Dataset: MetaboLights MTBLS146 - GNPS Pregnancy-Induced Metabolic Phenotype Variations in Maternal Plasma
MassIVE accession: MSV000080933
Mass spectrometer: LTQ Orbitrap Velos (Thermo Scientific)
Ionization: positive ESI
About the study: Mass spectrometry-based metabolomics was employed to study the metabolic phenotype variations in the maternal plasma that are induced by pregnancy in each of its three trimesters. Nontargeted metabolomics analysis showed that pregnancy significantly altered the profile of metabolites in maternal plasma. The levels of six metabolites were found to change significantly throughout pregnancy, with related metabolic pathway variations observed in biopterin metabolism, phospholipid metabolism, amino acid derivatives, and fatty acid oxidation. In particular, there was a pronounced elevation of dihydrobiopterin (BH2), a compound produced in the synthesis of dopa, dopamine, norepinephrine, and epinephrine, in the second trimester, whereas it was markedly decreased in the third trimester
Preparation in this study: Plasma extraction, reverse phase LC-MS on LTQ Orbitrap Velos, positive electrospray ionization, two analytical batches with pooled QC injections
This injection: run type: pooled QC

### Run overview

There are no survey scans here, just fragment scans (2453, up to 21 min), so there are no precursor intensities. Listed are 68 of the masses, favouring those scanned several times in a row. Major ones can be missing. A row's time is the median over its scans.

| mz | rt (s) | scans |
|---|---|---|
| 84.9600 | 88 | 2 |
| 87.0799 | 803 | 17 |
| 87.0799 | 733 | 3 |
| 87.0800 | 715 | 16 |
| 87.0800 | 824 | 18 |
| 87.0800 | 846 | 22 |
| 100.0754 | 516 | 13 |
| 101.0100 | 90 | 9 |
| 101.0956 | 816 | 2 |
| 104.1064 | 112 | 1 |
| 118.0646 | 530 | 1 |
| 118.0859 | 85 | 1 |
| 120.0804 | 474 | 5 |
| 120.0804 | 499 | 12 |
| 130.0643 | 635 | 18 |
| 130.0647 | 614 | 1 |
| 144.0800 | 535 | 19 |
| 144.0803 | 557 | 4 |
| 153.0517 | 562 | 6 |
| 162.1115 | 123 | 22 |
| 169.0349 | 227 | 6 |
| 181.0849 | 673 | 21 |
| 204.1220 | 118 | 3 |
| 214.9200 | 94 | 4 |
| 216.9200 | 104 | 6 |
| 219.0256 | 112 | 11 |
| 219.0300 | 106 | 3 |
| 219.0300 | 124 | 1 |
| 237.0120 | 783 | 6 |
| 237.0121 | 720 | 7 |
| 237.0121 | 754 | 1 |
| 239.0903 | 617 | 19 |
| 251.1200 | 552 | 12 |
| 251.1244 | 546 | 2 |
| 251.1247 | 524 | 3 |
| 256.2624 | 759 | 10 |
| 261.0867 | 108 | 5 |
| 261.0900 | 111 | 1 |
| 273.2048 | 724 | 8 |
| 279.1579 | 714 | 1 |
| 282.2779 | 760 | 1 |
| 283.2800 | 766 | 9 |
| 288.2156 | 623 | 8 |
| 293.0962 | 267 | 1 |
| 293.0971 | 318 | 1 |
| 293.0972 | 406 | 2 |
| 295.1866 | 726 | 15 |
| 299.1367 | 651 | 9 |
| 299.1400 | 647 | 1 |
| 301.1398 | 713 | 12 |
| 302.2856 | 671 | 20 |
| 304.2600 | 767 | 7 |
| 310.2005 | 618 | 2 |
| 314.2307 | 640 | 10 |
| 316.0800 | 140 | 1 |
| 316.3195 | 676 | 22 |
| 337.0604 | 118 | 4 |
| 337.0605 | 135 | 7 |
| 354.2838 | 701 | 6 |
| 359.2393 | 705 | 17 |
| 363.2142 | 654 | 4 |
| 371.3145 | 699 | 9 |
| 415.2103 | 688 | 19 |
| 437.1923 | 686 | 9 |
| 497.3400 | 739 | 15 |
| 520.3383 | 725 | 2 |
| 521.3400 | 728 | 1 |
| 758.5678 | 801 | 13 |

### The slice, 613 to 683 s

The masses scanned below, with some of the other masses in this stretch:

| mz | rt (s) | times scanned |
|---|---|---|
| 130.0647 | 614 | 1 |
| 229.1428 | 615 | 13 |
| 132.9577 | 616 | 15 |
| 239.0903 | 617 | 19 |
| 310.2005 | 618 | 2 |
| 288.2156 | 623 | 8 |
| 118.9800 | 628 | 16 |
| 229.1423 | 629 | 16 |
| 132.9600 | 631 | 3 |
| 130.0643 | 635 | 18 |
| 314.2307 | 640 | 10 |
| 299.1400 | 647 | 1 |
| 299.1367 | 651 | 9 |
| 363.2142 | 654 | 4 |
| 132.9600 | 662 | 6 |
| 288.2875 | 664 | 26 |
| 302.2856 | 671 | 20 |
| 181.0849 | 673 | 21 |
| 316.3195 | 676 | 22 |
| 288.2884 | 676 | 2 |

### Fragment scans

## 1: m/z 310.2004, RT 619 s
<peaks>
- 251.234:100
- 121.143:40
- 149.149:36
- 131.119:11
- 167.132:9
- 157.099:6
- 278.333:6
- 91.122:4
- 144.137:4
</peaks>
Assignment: Tentative composition C15H29NNaO4+. Another ion of the same compound would help confirm this. Much of the strong signal is not assigned to this ion.

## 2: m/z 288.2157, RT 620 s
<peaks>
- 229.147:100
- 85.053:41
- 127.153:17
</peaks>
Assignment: Tentative composition C15H30NO4+. A better scan would help confirm this. Much of the strong signal is not assigned to this ion.

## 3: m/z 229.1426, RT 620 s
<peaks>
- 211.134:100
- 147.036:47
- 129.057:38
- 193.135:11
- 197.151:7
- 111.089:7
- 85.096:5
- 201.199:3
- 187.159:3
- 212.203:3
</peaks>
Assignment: Tentative composition C12H21O4+. A better scan would help confirm this. Confidence 0.73.
Peak formulas, by exact mass:
211.134 = C12H19O3+ loss of H2O

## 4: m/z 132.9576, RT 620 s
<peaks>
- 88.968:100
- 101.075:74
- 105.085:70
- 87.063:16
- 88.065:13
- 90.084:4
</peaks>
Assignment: Reads as inorganic or metal-containing ion. A better scan would help confirm this. Confidence 0.73.

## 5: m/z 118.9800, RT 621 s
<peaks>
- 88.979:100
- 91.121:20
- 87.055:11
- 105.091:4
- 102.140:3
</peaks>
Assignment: Reads as inorganic or metal-containing ion. A better scan would help confirm this. Confidence 0.78.

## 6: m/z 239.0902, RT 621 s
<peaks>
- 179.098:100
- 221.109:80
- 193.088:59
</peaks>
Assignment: Tentative composition C12H15O5+. A better scan would help confirm this. Much of the strong signal is not assigned to this ion.

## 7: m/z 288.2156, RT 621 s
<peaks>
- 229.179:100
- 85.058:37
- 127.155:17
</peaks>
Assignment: Tentative composition C15H30NO4+. A better scan would help confirm this. Confidence 0.89.
Peak formulas, by exact mass:
229.179 = C13H25O3+ loss of C2H5NO

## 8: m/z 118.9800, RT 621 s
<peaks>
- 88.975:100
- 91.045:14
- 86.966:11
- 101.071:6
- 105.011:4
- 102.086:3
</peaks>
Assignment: Reads as inorganic or metal-containing ion. A better scan would help confirm this. Confidence 0.78.

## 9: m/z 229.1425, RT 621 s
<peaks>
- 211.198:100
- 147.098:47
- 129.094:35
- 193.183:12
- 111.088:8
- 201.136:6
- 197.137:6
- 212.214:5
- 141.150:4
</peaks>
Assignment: Tentative composition C12H21O4+. A better scan would help confirm this. Much of the strong signal is not assigned to this ion.

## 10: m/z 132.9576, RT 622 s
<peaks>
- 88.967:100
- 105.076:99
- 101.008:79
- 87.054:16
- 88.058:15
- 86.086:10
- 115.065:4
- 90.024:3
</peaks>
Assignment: Reads as inorganic or metal-containing ion. A better scan would help confirm this. Confidence 0.67.

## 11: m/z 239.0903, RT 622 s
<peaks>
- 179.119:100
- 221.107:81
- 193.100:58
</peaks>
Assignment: The ion is C12H15O5+. A better scan would help confirm this. Much of the strong signal is not assigned to this ion.

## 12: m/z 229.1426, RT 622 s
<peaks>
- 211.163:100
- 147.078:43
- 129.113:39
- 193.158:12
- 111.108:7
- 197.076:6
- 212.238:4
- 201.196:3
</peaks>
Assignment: Tentative composition C12H21O4+. A better scan would help confirm this. Much of the strong signal is not assigned to this ion.

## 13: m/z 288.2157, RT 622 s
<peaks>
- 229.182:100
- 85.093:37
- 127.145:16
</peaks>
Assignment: Tentative composition C15H30NO4+. A better scan would help confirm this. Confidence 0.89.
Peak formulas, by exact mass:
229.182 = C13H25O3+ loss of C2H5NO

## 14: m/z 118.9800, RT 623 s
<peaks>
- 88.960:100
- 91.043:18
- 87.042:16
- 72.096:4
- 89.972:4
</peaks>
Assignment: Reads as inorganic or metal-containing ion. A better scan would help confirm this. Confidence 0.78.

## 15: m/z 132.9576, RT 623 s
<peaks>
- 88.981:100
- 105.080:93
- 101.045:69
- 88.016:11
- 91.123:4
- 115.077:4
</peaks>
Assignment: Reads as inorganic or metal-containing ion. A better scan would help confirm this. Confidence 0.73.

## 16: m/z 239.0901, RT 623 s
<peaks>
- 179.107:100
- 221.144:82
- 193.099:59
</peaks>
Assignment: Tentative composition C12H15O5+. A better scan would help confirm this. Much of the strong signal is not assigned to this ion.

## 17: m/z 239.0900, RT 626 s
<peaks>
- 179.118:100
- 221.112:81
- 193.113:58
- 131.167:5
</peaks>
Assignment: Tentative composition C12H15O5+. A better scan would help confirm this. Much of the strong signal is not assigned to this ion.

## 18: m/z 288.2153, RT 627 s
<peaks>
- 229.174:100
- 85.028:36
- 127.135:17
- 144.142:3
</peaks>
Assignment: Tentative composition C15H30NO4+. A better scan would help confirm this. Much of the strong signal is not assigned to this ion.

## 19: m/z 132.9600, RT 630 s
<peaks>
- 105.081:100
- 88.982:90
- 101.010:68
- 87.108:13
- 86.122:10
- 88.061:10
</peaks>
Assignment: Reads as inorganic or metal-containing ion. A better scan would help confirm this. Confidence 0.78.

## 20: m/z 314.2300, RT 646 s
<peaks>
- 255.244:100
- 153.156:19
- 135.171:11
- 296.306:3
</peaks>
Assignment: Tentative composition C17H32NO4+. A better scan would help confirm this. Much of the strong signal is not assigned to this ion.

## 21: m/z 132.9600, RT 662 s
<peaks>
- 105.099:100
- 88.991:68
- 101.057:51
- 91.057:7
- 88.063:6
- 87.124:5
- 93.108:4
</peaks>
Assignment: Reads as inorganic or metal-containing ion. A better scan would help confirm this. Confidence 0.78.

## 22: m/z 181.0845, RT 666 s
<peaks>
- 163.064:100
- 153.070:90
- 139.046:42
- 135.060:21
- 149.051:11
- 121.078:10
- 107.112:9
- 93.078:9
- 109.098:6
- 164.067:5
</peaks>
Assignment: Tentative composition C10H13O3+. A better scan would help confirm this. Much of the strong signal is not assigned to this ion.

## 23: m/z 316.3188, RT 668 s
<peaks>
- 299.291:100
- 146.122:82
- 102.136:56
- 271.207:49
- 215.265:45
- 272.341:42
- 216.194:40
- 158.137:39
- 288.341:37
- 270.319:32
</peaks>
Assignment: Tentative composition C19H42NO2+. A better scan would help confirm this. Much of the strong signal is not assigned to this ion.

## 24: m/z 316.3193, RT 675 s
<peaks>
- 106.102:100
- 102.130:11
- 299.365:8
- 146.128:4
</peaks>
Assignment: Tentative composition C19H42NO2+. A better scan would help confirm this. Much of the strong signal is not assigned to this ion.

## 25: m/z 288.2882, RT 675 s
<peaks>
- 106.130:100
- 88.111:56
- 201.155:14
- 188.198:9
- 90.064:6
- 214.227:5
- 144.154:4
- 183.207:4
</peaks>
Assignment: Tentative composition C17H38NO2+. A better scan would help confirm this.

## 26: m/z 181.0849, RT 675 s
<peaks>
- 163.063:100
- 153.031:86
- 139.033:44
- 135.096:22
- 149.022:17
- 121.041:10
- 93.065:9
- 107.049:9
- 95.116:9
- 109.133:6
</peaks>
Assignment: Tentative composition C10H13O3+. A better scan would help confirm this. Much of the strong signal is not assigned to this ion.

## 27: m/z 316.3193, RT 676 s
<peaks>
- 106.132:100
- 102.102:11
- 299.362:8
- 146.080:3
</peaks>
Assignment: Tentative composition C19H42NO2+. A better scan would help confirm this. Much of the strong signal is not assigned to this ion.

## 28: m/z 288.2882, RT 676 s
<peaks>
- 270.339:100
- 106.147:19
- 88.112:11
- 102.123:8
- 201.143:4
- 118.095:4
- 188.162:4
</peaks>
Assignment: Tentative composition C17H38NO2+. A better scan would help confirm this. Much of the strong signal is not assigned to this ion.

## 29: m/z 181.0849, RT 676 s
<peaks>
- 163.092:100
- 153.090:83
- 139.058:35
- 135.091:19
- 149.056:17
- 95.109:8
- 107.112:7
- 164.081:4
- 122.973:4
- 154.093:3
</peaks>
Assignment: Tentative composition C10H13O3+. A better scan would help confirm this. Much of the strong signal is not assigned to this ion.

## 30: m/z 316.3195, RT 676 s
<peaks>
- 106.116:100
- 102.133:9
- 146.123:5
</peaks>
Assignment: Tentative composition C19H42NO2+. A better scan would help confirm this. Much of the strong signal is not assigned to this ion.

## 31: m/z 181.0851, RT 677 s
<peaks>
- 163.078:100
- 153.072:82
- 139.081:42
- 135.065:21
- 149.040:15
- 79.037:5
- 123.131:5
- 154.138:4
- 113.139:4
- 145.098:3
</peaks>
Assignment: Tentative composition C10H13O3+. A better scan would help confirm this. Much of the strong signal is not assigned to this ion.

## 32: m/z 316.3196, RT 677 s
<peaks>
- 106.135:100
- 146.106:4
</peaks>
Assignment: Tentative composition C19H42NO2+. A better scan would help confirm this. Much of the strong signal is not assigned to this ion.

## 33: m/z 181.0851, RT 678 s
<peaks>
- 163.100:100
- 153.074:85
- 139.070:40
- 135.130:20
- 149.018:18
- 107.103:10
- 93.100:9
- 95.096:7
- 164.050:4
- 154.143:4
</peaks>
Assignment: Tentative composition C10H13O3+. A better scan would help confirm this. Much of the strong signal is not assigned to this ion.

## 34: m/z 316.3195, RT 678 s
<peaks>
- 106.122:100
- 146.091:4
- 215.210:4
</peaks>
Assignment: Tentative composition C19H42NO2+. A better scan would help confirm this. Much of the strong signal is not assigned to this ion.

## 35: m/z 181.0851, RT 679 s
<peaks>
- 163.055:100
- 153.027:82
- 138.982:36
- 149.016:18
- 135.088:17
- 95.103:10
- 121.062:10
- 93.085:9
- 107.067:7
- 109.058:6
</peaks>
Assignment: Tentative composition C10H13O3+. A better scan would help confirm this. Much of the strong signal is not assigned to this ion.

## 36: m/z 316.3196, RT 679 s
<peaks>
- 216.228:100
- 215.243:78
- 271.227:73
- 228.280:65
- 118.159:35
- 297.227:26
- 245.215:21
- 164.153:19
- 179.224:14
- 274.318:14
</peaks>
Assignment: Tentative composition C19H42NO2+. A better scan would help confirm this. Much of the strong signal is not assigned to this ion.

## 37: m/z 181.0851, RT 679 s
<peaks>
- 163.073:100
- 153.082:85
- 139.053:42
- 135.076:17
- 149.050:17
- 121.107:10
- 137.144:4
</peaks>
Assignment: Tentative composition C10H13O3+. A better scan would help confirm this. Much of the strong signal is not assigned to this ion.

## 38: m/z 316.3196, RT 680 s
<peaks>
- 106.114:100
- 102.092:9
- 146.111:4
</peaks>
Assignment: Tentative composition C19H42NO2+. A better scan would help confirm this. Much of the strong signal is not assigned to this ion.

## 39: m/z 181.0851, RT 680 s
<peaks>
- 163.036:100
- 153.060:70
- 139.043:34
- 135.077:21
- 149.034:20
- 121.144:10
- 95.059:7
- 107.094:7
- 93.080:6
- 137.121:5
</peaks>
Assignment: Tentative composition C10H13O3+. A better scan would help confirm this. Much of the strong signal is not assigned to this ion.

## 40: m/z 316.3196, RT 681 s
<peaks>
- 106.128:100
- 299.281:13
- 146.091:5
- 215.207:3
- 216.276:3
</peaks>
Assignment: Tentative composition C19H42NO2+. A better scan would help confirm this. Much of the strong signal is not assigned to this ion.

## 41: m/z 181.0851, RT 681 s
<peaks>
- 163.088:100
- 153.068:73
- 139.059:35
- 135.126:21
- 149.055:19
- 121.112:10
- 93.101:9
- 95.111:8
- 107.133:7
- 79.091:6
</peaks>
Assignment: Tentative composition C10H13O3+. A better scan would help confirm this. Much of the strong signal is not assigned to this ion.

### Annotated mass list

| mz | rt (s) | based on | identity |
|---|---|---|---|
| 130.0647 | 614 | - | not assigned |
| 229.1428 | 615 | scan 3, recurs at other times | tentatively C12H21O4+ (perhaps background, or a peak's tail) |
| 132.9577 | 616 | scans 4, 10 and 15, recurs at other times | probably an inorganic or metal-containing ion (perhaps background, or a peak's tail) |
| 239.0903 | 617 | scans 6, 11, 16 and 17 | tentatively C12H15O5+ (the spectrum may be mixed) |
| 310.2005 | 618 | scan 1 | tentatively C15H29NNaO4+ (the spectrum may be mixed) |
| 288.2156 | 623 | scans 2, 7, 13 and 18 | tentatively C15H30NO4+ (the spectrum may be mixed) |
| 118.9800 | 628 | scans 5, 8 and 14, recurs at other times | probably an inorganic or metal-containing ion (perhaps background, or a peak's tail) |
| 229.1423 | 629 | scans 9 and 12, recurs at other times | tentatively C12H21O4+ (the spectrum may be mixed) (perhaps background, or a peak's tail) |
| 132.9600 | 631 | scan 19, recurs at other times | probably an inorganic or metal-containing ion (perhaps background, or a peak's tail) |
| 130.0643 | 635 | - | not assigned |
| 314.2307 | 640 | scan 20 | tentatively C17H32NO4+ (the spectrum may be mixed) |
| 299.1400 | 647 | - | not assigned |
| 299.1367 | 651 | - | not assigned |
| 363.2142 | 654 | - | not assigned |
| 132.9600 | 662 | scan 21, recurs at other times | probably an inorganic or metal-containing ion (perhaps background, or a peak's tail) |
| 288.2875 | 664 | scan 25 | tentatively C17H38NO2+ |
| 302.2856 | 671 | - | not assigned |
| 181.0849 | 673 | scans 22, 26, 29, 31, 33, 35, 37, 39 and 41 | tentatively C10H13O3+ (the spectrum may be mixed) |
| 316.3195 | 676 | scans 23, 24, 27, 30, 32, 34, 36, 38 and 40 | tentatively C19H42NO2+ (the spectrum may be mixed) |
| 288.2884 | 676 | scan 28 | tentatively C17H38NO2+ (the spectrum may be mixed) |